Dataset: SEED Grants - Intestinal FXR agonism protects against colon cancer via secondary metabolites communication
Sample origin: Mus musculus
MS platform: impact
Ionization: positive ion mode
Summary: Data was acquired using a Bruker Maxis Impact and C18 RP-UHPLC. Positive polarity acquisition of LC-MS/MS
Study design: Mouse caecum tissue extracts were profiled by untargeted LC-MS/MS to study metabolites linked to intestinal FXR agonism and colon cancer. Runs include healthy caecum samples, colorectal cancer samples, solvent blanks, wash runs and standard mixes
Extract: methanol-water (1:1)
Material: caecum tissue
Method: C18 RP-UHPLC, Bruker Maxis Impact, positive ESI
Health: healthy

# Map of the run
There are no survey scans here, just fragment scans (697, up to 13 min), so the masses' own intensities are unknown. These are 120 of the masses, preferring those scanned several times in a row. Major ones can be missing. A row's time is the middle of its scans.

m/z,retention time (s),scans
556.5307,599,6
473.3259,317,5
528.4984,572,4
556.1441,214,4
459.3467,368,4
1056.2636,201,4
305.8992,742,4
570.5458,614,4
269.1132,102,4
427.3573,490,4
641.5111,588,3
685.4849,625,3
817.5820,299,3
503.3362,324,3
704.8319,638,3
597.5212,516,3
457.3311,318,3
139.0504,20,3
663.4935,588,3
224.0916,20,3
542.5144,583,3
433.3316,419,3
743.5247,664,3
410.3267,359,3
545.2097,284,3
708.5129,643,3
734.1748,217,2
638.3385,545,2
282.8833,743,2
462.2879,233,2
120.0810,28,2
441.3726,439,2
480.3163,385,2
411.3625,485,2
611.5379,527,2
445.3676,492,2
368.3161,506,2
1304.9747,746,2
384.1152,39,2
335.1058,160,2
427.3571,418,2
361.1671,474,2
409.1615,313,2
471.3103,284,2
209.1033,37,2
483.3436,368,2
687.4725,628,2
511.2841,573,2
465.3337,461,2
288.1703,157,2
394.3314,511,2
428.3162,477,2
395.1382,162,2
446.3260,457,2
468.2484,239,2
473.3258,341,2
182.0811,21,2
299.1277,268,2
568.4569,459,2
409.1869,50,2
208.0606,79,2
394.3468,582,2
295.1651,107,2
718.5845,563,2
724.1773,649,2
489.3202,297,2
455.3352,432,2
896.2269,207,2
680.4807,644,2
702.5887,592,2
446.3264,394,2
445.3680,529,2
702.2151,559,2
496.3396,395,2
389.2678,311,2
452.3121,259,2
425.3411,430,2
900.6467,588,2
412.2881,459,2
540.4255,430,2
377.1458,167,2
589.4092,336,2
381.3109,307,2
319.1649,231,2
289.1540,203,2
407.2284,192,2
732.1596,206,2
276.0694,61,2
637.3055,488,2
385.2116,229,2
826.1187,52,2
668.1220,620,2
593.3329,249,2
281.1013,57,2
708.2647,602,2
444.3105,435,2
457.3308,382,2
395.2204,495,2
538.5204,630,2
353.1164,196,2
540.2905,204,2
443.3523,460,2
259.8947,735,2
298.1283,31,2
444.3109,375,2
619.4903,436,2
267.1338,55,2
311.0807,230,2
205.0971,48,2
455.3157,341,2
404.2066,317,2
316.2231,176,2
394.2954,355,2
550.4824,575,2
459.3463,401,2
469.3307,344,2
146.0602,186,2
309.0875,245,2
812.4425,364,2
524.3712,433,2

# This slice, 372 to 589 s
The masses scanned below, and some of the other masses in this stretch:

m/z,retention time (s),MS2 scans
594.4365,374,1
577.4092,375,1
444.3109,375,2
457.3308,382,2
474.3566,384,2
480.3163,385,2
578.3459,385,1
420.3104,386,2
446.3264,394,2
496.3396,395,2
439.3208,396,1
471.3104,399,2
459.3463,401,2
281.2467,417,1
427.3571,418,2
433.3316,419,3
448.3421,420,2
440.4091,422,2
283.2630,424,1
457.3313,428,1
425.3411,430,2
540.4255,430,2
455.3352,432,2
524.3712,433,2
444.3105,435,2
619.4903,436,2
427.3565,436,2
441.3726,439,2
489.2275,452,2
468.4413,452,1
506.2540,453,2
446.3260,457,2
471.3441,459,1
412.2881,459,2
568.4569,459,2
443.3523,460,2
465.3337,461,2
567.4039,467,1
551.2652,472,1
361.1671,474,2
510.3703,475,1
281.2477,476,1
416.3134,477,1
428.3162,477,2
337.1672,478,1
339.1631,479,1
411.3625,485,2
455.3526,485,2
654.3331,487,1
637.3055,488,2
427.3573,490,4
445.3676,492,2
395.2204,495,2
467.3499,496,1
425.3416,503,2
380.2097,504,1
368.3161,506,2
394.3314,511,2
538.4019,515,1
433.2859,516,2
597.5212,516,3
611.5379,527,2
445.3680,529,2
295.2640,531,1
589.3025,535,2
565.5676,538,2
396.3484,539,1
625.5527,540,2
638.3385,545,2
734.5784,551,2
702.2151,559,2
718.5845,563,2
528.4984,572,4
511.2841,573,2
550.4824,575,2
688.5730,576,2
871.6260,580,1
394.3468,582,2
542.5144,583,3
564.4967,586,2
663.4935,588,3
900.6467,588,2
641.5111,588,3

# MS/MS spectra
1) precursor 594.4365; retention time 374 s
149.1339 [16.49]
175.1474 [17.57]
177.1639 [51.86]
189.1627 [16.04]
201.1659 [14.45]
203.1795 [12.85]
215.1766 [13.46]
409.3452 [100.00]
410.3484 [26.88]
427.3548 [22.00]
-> The ion is C34H60NO7+. This ion alone may not settle the call.

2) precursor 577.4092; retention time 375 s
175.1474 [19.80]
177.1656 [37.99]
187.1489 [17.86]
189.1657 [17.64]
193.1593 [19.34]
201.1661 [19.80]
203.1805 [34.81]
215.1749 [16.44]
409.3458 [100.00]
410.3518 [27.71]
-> C34H57O7+; most likely C34H56O7 as [M+H]+. No structure assigned.

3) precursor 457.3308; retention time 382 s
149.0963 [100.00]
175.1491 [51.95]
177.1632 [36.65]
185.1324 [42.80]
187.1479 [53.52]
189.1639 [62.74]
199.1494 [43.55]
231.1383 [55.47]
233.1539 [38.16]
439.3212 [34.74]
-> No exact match. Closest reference: Betulonic acid, C=C(C)C1CCC2(C(=O)O)CCC3(C)C(CCC4C5(C)CCC(=O)C(C)(C)C5CCC43C)C12 ([M+H]+ 455.3520), shifted by +1.9793 (+O -CH2). That gives C29H44O4 ([M+H]+). Treat the relationship as a lead only.
Peaks:
  m/z 149.0963 C10H13O+
  m/z 175.1491 C13H19+
  m/z 177.1632 C13H21+
  m/z 185.1324 C14H17+
  m/z 187.1479 C14H19+
  m/z 189.1639 C14H21+
  m/z 233.1539 C15H21O2+
  m/z 439.3212 C29H43O3+ (H2O lost)

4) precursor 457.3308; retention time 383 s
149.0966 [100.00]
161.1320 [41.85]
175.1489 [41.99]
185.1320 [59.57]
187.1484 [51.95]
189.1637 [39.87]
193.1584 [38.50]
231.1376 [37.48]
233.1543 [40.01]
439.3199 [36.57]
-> The ion is C29H45O4+. Confidence 1.00.
Peaks:
  m/z 149.0966 C10H13O+
  m/z 161.1320 C12H17+
  m/z 175.1489 C13H19+
  m/z 185.1320 C14H17+
  m/z 187.1484 C14H19+
  m/z 189.1637 C14H21+
  m/z 193.1584 C13H21O+
  m/z 231.1376 C15H19O2+
  m/z 233.1543 C15H21O2+
  m/z 439.3199 C29H43O3+ (H2O lost)

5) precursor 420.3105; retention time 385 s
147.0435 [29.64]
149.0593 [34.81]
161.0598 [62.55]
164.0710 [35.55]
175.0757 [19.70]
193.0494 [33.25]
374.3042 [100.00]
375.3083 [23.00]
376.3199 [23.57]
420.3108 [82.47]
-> C25H42NO4+; most likely C25H41NO4 as [M+H]+. No structure assigned. Confidence 0.95.
Structure candidates for C25H41NO4 [M+H]+, most likely first:
  CCCCCCCCCCCCCCCC1NC(C(=O)O)Cc2cc(O)c(O)cc21 (in silico) 0.16
  other 0.84
Peaks:
  m/z 147.0435 C9H7O2+
  m/z 149.0593 C9H9O2+
  m/z 161.0598 C10H9O2+
  m/z 164.0710 C9H10NO2+
  m/z 175.0757 C11H11O2+
  m/z 193.0494 C10H9O4+
  m/z 374.3042 C24H40NO2+ (CH2O2 lost)
  m/z 376.3199 C24H42NO2+ (CO2 lost)
  m/z 420.3108 C25H42NO4+ precursor

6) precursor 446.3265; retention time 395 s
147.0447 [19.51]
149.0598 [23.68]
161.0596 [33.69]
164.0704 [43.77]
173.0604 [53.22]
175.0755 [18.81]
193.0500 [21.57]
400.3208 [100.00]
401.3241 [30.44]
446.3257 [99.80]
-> The ion is C27H44NO4+. Confidence 0.97.
Peaks:
  m/z 147.0447 C9H7O2+
  m/z 149.0598 C9H9O2+
  m/z 161.0596 C10H9O2+
  m/z 164.0704 C9H10NO2+
  m/z 173.0604 C11H9O2+
  m/z 175.0755 C11H11O2+
  m/z 193.0500 C10H9O4+
  m/z 400.3208 C26H42NO2+ (CH2O2 lost)
  m/z 446.3257 C27H44NO4+ precursor

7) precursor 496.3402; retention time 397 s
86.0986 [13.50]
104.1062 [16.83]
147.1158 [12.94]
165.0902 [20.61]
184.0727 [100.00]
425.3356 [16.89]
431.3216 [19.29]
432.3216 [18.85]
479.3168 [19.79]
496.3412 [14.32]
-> Level 3: LPC 16:0 | C24H50NO7P | [M+H]+.
Peaks:
  m/z 104.1062 C5H14NO+
  m/z 165.0902 C10H13O2+
  m/z 184.0727 C5H15NO4P+
  m/z 496.3412 C24H51NO7P+ precursor

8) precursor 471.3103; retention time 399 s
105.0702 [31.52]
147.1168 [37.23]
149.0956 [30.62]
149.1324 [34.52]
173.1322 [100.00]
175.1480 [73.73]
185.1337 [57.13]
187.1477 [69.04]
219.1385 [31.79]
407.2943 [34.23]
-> The ion is C29H43O5+. Confidence 0.99.
Peaks:
  m/z 105.0702 C8H9+
  m/z 147.1168 C11H15+
  m/z 149.0956 C10H13O+
  m/z 149.1324 C11H17+
  m/z 173.1322 C13H17+
  m/z 175.1480 C13H19+
  m/z 187.1477 C14H19+
  m/z 219.1385 C14H19O2+
  m/z 407.2943 C28H39O2+ (CH2O2 + H2O lost)

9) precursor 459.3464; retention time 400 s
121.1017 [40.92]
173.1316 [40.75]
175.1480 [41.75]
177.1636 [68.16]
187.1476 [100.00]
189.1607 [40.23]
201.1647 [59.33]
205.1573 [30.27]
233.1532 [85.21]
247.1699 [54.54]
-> C29H47O4+; most likely C29H46O4 as [M+H]+. No structure assigned. Confidence 0.98.
Peaks:
  m/z 121.1017 C9H13+
  m/z 173.1316 C13H17+
  m/z 175.1480 C13H19+
  m/z 177.1636 C13H21+
  m/z 187.1476 C14H19+
  m/z 201.1647 C15H21+
  m/z 233.1532 C15H21O2+
  m/z 247.1699 C16H23O2+

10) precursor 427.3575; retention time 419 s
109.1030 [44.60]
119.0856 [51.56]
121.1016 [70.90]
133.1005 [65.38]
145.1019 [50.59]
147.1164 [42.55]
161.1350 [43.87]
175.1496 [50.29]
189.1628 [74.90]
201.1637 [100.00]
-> The ion is C29H47O2+. Confidence 1.00.
Peaks:
  m/z 119.0856 C9H11+
  m/z 121.1016 C9H13+
  m/z 133.1005 C10H13+
  m/z 145.1019 C11H13+
  m/z 147.1164 C11H15+
  m/z 201.1637 C15H21+

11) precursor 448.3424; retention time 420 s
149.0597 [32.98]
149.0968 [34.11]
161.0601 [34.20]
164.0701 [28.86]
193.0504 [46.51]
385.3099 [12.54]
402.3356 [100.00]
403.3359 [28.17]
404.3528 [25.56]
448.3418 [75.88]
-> The ion is C27H46NO4+. Confidence 0.99.
Peaks:
  m/z 149.0597 C9H9O2+
  m/z 149.0968 C10H13O+
  m/z 161.0601 C10H9O2+
  m/z 164.0701 C9H10NO2+
  m/z 193.0504 C10H9O4+
  m/z 385.3099 C26H41O2+ (CH5NO2 lost)
  m/z 402.3356 C26H44NO2+ (CH2O2 lost)
  m/z 404.3528 C26H46NO2+ (CO2 lost)
  m/z 448.3418 C27H46NO4+ precursor

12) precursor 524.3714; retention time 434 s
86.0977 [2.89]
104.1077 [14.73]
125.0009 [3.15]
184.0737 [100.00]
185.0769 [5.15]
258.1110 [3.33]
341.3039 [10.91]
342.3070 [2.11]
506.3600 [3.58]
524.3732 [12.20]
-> lysophosphatidylcholine; LPC 18:0; C26H54NO7P; [M+H]+.
Peaks:
  m/z 104.1077 C5H14NO+
  m/z 184.0737 C5H15NO4P+
  m/z 524.3732 C26H55NO7P+ precursor

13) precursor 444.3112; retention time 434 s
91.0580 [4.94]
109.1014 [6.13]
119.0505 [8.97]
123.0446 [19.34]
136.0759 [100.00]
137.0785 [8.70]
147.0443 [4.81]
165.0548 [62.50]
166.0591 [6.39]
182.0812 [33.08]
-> FA 18:2 amide of tyrosine, C27H41NO4, [M+H]+ (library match).
Peaks:
  m/z 109.1014 C8H13+
  m/z 123.0446 C7H7O2+
  m/z 136.0759 C8H10NO+
  m/z 147.0443 C9H7O2+
  m/z 165.0548 C9H9O3+
  m/z 182.0812 C9H12NO3+

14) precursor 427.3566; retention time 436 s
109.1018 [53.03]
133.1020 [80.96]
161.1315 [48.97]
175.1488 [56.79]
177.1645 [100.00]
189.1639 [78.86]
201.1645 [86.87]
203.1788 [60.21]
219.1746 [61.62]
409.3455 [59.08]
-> The ion is C29H47O2+. Confidence 1.00.
Peaks:
  m/z 109.1018 C8H13+
  m/z 133.1020 C10H13+
  m/z 175.1488 C13H19+
  m/z 177.1645 C13H21+
  m/z 189.1639 C14H21+
  m/z 201.1645 C15H21+
  m/z 203.1788 C15H23+
  m/z 219.1746 C15H23O+
  m/z 409.3455 C29H45O+ (H2O lost)

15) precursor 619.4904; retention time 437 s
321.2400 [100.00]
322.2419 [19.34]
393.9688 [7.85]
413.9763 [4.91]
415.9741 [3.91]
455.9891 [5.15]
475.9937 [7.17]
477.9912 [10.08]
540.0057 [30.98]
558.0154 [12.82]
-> The ion is C36H68NaO6+. Confidence 0.90.
Peaks:
  m/z 321.2400 C18H34NaO3+

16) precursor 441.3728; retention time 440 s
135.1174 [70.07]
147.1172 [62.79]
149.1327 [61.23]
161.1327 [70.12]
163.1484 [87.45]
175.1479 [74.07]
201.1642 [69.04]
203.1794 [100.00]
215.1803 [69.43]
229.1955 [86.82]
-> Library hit: Soyaspongenol C; C30H48O2; [M+H]+; CC1(C)C=CC2(C)CCC3(C)C(=CCC4C5(C)CCC(O)C(C)(CO)C5CCC43C)C2C1.
Peaks:
  m/z 135.1174 C10H15+
  m/z 147.1172 C11H15+
  m/z 149.1327 C11H17+
  m/z 161.1327 C12H17+
  m/z 163.1484 C12H19+
  m/z 175.1479 C13H19+
  m/z 201.1642 C15H21+
  m/z 203.1794 C15H23+
  m/z 215.1803 C16H23+
  m/z 229.1955 C17H25+

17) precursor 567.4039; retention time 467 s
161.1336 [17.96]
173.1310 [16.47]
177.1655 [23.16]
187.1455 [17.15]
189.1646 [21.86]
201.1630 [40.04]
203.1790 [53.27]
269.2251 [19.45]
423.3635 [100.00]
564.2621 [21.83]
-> Best ion formula, uncertain: C36H55O5+. This scan alone may not settle the call. Confidence 0.82.
Peaks:
  m/z 189.1646 C14H21+
  m/z 201.1630 C15H21+
  m/z 203.1790 C15H23+
  m/z 423.3635 C30H47O+

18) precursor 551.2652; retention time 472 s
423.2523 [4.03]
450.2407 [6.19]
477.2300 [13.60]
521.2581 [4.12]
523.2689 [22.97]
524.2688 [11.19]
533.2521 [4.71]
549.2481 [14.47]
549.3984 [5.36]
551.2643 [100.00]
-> Best ion formula, uncertain: C33H35N4O4+.

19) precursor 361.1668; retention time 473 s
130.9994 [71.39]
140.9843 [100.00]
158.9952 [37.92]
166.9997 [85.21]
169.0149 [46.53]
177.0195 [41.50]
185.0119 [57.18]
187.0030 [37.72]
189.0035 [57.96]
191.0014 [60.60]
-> Reads as metal adduct ion. Confidence 0.63.

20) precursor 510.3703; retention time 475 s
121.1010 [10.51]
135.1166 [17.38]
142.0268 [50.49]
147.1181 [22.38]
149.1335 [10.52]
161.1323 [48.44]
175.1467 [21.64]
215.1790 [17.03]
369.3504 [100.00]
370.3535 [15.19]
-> [M+H]+ of C29H52NO4P; best candidate, uncertain: CC(C)CCCC(C)C1CCC2C3CC=C4CC(OP(=O)(O)OCCN)CCC4(C)C3CCC12C. Confidence 0.57. Likely class: Steroids and steroid derivatives.
Structure candidates for C29H52NO4P [M+H]+, most likely first:
  CC(C)CCCC(C)C1CCC2C3CC=C4CC(OP(=O)(O)OCCN)CCC4(C)C3CCC12C 0.57
  CC(C)CCCC(C)C1CCC2C3CC=C4CC(NCCOP(=O)(O)O)CCC4(C)C3CCC12C (in silico) 0.04
  other 0.39
Peaks:
  m/z 121.1010 C9H13+
  m/z 135.1166 C10H15+
  m/z 142.0268 C2H9NO4P+
  m/z 149.1335 C11H17+
  m/z 161.1323 C12H17+
  m/z 215.1790 C16H23+

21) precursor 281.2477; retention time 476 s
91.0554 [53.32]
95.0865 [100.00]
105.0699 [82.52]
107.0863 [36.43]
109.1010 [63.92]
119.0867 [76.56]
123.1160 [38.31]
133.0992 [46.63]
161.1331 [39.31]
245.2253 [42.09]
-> The ion is C18H33O2+. This scan alone may not settle the call.

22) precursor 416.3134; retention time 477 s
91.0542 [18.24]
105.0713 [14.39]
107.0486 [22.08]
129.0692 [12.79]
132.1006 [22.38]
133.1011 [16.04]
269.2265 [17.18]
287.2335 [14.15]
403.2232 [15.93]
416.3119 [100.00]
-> The ion is C24H43NNaO3+. This ion alone may not settle the call.

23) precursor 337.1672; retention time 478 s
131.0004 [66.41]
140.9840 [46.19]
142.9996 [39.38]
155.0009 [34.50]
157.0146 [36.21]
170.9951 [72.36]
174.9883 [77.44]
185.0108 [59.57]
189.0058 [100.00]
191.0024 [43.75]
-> Reads as metal adduct ion. Confidence 0.71.

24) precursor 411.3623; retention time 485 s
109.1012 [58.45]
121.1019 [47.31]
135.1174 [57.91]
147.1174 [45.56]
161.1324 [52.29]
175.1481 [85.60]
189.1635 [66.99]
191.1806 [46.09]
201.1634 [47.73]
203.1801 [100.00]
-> C29H47O+; most likely C29H46O as [M+H]+. No structure assigned. Confidence 0.83. Likely class: Prenol lipids.
Structure candidates for C29H46O [M+H]+, most likely first:
  CC1(C)CCC2CCC3(C)C(=CCC4C5(C)CCC(=O)C(C)(C)C5CCC43C)C2C1 0.29
  CC1CCC2(C)CCC3(C)C(=CCC4C5(C)CCC(=O)C(C)C5CCC43C)C2C1C 0.03
  other 0.68
Peaks:
  m/z 109.1012 C8H13+
  m/z 121.1019 C9H13+
  m/z 135.1174 C10H15+
  m/z 147.1174 C11H15+
  m/z 161.1324 C12H17+
  m/z 175.1481 C13H19+
  m/z 189.1635 C14H21+
  m/z 201.1634 C15H21+
  m/z 203.1801 C15H23+

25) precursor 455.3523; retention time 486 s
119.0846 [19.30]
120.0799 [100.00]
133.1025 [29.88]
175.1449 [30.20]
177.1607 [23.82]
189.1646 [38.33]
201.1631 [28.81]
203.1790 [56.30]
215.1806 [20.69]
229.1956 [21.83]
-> Formula: undetermined. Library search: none.

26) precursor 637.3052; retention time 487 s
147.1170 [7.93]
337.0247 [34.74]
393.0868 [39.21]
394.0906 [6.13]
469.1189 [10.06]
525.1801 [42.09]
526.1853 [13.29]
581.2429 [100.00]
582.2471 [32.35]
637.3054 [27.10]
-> Best ion formula, uncertain: C33H51O8P2+. Confidence 0.58.
Structure candidates for C33H50O8P2 [M+H]+, most likely first:
  CC(C)(C)c1ccc(OP2(=O)OCC3(CO2)COP(=O)(Oc2ccc(C(C)(C)C)cc2C(C)(C)C)OC3)c(C(C)(C)C)c1 0.47
  other 0.53
Peaks:
  m/z 147.1170 C11H15+
  m/z 337.0247 C11H15O8P2+
  m/z 393.0868 C15H23O8P2+
  m/z 469.1189 C21H27O8P2+
  m/z 525.1801 C25H35O8P2+
  m/z 581.2429 C29H43O8P2+ (C4H8 lost)
  m/z 637.3054 C33H51O8P2+ precursor

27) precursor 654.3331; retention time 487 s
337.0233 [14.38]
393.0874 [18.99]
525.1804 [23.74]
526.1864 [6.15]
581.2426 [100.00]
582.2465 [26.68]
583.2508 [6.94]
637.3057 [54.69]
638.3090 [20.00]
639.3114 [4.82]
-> Neutral losses: NH3 to 637.3057. Ranked ion formulas (unconfirmed): C42H44N3O4+, score 0.45. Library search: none.

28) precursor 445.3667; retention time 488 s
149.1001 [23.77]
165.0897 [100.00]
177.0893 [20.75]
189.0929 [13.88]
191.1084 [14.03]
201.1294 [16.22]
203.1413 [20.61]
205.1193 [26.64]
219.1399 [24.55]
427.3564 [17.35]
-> Neutral losses: H2O to 427.3564. Formula: undetermined. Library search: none.

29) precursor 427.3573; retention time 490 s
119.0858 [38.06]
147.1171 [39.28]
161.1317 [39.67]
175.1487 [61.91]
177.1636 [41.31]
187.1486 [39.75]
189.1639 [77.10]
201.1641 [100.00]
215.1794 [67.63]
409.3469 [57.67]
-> The ion is C29H47O2+. Confidence 1.00.
Peaks:
  m/z 119.0858 C9H11+
  m/z 147.1171 C11H15+
  m/z 161.1317 C12H17+
  m/z 175.1487 C13H19+
  m/z 177.1636 C13H21+
  m/z 187.1486 C14H19+
  m/z 189.1639 C14H21+
  m/z 201.1641 C15H21+
  m/z 215.1794 C16H23+
  m/z 409.3469 C29H45O+ (H2O lost)

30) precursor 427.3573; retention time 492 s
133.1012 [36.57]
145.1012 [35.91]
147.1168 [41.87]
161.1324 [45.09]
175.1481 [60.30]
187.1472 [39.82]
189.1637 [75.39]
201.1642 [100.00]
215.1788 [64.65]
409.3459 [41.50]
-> The ion is C29H47O2+. Confidence 1.00.
Peaks:
  m/z 133.1012 C10H13+
  m/z 145.1012 C11H13+
  m/z 147.1168 C11H15+
  m/z 161.1324 C12H17+
  m/z 175.1481 C13H19+
  m/z 189.1637 C14H21+
  m/z 201.1642 C15H21+
  m/z 215.1788 C16H23+
  m/z 409.3459 C29H45O+ (H2O lost)

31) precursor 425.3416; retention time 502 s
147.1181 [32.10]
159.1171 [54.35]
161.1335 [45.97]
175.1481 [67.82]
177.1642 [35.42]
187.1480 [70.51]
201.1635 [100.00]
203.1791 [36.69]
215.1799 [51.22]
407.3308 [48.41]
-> The ion is C29H45O2+. Confidence 1.00.
Peaks:
  m/z 159.1171 C12H15+
  m/z 161.1335 C12H17+
  m/z 175.1481 C13H19+
  m/z 177.1642 C13H21+
  m/z 187.1480 C14H19+
  m/z 201.1635 C15H21+
  m/z 203.1791 C15H23+
  m/z 215.1799 C16H23+
  m/z 407.3308 C29H43O+ (H2O lost)

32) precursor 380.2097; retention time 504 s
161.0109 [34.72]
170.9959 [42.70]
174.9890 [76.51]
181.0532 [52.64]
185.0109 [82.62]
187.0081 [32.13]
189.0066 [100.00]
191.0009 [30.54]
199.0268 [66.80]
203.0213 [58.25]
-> Reads as metal adduct ion. Confidence 0.60.

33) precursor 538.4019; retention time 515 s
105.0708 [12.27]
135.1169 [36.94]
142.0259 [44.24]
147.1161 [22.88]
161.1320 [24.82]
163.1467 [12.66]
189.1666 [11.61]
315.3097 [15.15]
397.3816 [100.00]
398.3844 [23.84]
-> The ion is C31H57NO4P+.

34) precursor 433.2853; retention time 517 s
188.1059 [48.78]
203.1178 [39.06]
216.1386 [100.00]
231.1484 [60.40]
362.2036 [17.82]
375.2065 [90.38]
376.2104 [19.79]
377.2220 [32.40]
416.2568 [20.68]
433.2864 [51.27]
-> [M+H]+ of C28H36N2O2, probably CCOc1ccc2c(c1)C(C)=CC(C)(C)N2c1cc(OCC)cc2c1NC(C)(C)C=C2C. Confidence 0.70.
Structure candidates for C28H36N2O2 [M+H]+, most likely first:
  CCOc1ccc2c(c1)C(C)=CC(C)(C)N2c1cc(OCC)cc2c1NC(C)(C)C=C2C 0.70
  other 0.30
Peaks:
  m/z 203.1178 C12H15N2O+
  m/z 216.1386 C14H18NO+
  m/z 231.1484 C14H19N2O+
  m/z 375.2065 C24H27N2O2+ (C4H10 lost)
  m/z 377.2220 C24H29N2O2+ (C4H8 lost)
  m/z 433.2864 C28H37N2O2+ precursor

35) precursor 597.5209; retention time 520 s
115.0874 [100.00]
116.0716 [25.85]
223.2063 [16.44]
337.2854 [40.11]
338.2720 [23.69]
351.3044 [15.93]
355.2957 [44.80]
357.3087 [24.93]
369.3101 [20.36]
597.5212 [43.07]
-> Likely CCCCCCCCCCCCCCC(=O)OC(CCCCCCC)CCCCCCC(=O)NC(CCCN)C(=O)O or a close isomer (C35H68N2O5, [M+H]+). This scan alone may not settle the call. Confidence 0.71.
Structure candidates for C35H68N2O5 [M+H]+, most likely first:
  CCCCCCCCCCCCCCC(=O)OC(CCCCCCC)CCCCCCC(=O)NC(CCCN)C(=O)O 0.17
  CCCCCCCCCCCCC(=O)OC(CCCCCCCC)CCCCCCCC(=O)NC(CCCN)C(=O)O 0.09
  5-amino-2-(9-decanoyloxyicosanoylamino)pentanoic acid, CCCCCCCCCCCC(CCCCCCCC(=O)NC(CCCN)C(=O)O)OC(=O)CCCCCCCCC 0.04
  5-amino-2-(9-undecanoyloxynonadecanoylamino)pentanoic acid, CCCCCCCCCCC(=O)OC(CCCCCCCCCC)CCCCCCCC(=O)NC(CCCN)C(=O)O 0.03
  other 0.67
Peaks:
  m/z 115.0874 C5H11N2O+
  m/z 116.0716 C5H10NO2+
  m/z 223.2063 C15H27O+
  m/z 337.2854 C20H37N2O2+
  m/z 355.2957 C20H39N2O3+
  m/z 369.3101 C21H41N2O3+
  m/z 597.5212 C35H69N2O5+ precursor

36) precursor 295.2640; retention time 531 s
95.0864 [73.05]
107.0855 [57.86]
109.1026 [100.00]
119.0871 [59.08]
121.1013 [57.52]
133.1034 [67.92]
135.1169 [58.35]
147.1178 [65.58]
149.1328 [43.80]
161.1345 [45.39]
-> Best ion formula, uncertain: C19H35O2+. This scan alone may not settle the call.

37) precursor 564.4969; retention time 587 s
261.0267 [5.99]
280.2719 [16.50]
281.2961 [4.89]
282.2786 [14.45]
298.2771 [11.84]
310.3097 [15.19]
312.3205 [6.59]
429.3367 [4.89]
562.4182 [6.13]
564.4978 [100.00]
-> The ion is C33H67NNaO4+. This ion alone may not settle the call.

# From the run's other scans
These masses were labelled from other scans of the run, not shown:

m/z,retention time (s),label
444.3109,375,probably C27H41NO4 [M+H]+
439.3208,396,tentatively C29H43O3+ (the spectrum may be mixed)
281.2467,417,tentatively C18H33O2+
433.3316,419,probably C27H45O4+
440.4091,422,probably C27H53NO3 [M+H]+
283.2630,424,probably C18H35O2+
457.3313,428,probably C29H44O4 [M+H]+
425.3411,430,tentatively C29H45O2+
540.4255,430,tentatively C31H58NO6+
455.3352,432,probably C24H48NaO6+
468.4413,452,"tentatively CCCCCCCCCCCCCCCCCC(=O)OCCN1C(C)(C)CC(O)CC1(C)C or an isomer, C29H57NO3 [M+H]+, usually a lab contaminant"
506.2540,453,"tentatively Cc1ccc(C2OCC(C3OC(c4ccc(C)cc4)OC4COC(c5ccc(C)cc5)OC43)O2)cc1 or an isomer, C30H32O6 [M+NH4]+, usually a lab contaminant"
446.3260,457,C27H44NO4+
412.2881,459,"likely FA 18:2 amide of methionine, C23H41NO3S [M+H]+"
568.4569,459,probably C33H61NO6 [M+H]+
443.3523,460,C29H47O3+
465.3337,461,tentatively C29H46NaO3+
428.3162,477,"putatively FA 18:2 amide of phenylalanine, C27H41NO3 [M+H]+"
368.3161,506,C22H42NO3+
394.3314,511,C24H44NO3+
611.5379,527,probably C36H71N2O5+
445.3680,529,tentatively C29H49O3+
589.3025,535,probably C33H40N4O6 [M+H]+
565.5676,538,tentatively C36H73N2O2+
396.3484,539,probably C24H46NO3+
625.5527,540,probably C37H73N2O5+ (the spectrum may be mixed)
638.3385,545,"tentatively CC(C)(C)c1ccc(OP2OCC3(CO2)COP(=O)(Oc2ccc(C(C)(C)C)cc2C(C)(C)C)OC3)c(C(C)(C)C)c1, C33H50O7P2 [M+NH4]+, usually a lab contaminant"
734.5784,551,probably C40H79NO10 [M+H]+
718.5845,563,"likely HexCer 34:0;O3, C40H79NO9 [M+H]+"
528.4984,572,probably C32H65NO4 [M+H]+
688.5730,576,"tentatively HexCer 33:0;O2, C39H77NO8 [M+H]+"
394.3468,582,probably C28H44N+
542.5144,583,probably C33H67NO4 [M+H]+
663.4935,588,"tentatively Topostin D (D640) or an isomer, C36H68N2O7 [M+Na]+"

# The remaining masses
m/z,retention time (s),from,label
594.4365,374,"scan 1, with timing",probably [M+NH4]+ of the molecule that gives 577.4092 (C34H56O7)
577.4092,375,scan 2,probably C34H56O7 [M+H]+
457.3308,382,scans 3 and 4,probably C29H44O4 [M+H]+
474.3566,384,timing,probably [M+NH4]+ of the molecule that gives 457.3308 (C29H44O4)
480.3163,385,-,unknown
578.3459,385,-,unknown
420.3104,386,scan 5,probably C25H41NO4 [M+H]+
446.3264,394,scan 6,C27H44NO4+
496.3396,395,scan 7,"LPC 16:0, C24H50NO7P [M+H]+"
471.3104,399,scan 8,C29H43O5+
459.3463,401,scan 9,probably C29H46O4 [M+H]+
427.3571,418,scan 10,C29H47O2+
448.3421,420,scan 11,C27H46NO4+
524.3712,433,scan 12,"LPC 18:0, C26H54NO7P [M+H]+"
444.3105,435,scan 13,"putatively FA 18:2 amide of tyrosine, C27H41NO4 [M+H]+"
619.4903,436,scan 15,C36H68NaO6+
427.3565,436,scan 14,C29H47O2+
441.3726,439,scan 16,"putatively Soyaspongenol C, C30H48O2 [M+H]+"
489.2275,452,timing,"probably [M+H]+ of the molecule that gives 506.2540 (C30H32O6), usually a lab contaminant"
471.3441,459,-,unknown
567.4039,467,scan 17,tentatively C36H55O5+
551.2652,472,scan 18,tentatively C33H35N4O4+
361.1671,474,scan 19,probably a metal adduct ion
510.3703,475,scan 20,"tentatively CC(C)CCCC(C)C1CCC2C3CC=C4CC(OP(=O)(O)OCCN)CCC4(C)C3CCC12C, C29H52NO4P [M+H]+"
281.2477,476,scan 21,probably C18H33O2+
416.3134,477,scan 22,probably C24H43NNaO3+
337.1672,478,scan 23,probably a metal adduct ion
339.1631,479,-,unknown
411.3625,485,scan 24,probably C29H46O [M+H]+
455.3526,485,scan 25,unknown
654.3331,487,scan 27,unknown
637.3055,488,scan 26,tentatively C33H51O8P2+
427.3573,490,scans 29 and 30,C29H47O2+
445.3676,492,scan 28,unknown
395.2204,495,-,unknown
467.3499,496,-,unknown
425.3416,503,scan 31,C29H45O2+
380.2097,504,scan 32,probably a metal adduct ion
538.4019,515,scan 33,probably C31H57NO4P+
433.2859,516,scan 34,"likely CCOc1ccc2c(c1)C(C)=CC(C)(C)N2c1cc(OCC)cc2c1NC(C)(C)C=C2C, C28H36N2O2 [M+H]+, usually a lab contaminant"
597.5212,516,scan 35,"likely CCCCCCCCCCCCCCC(=O)OC(CCCCCCC)CCCCCCC(=O)NC(CCCN)C(=O)O or an isomer, C35H68N2O5 [M+H]+"
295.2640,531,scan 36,tentatively C19H35O2+
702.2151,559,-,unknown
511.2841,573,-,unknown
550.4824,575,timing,probably [M+Na]+ of the molecule that gives 528.4984 (C32H65NO4)
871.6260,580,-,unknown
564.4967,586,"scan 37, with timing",probably [M+Na]+ of the molecule that gives 542.5144 (C33H67NO4)
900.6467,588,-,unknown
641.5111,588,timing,probably [M+H]+ of the molecule that gives 663.4935 (tentatively Topostin D (D640) or an isomer)

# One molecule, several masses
- At 375 s, 2 masses probably come from one molecule, C34H56O7: 577.4092 [M+H]+ and 594.4365 [M+NH4]+.
- At 382 s, 2 masses probably come from one molecule, C29H44O4: 457.3308 [M+H]+ and 474.3566 [M+NH4]+.
- At 453 s, 2 masses probably come from one molecule, tentatively Cc1ccc(C2OCC(C3OC(c4ccc(C)cc4)OC4COC(c5ccc(C)cc5)OC43)O2)cc1 or an isomer (C30H32O6), usually a lab contaminant: 506.2540 [M+NH4]+ and 489.2275 [M+H]+.
- At 572 s, 2 masses probably come from one molecule, C32H65NO4: 528.4984 [M+H]+ and 550.4824 [M+Na]+.
- At 583 s, 2 masses probably come from one molecule, C33H67NO4: 542.5144 [M+H]+ and 564.4967 [M+Na]+.
- At 588 s, 2 masses probably come from one molecule, tentatively Topostin D (D640) or an isomer (C36H68N2O7): 663.4935 [M+Na]+ and 641.5111 [M+H]+.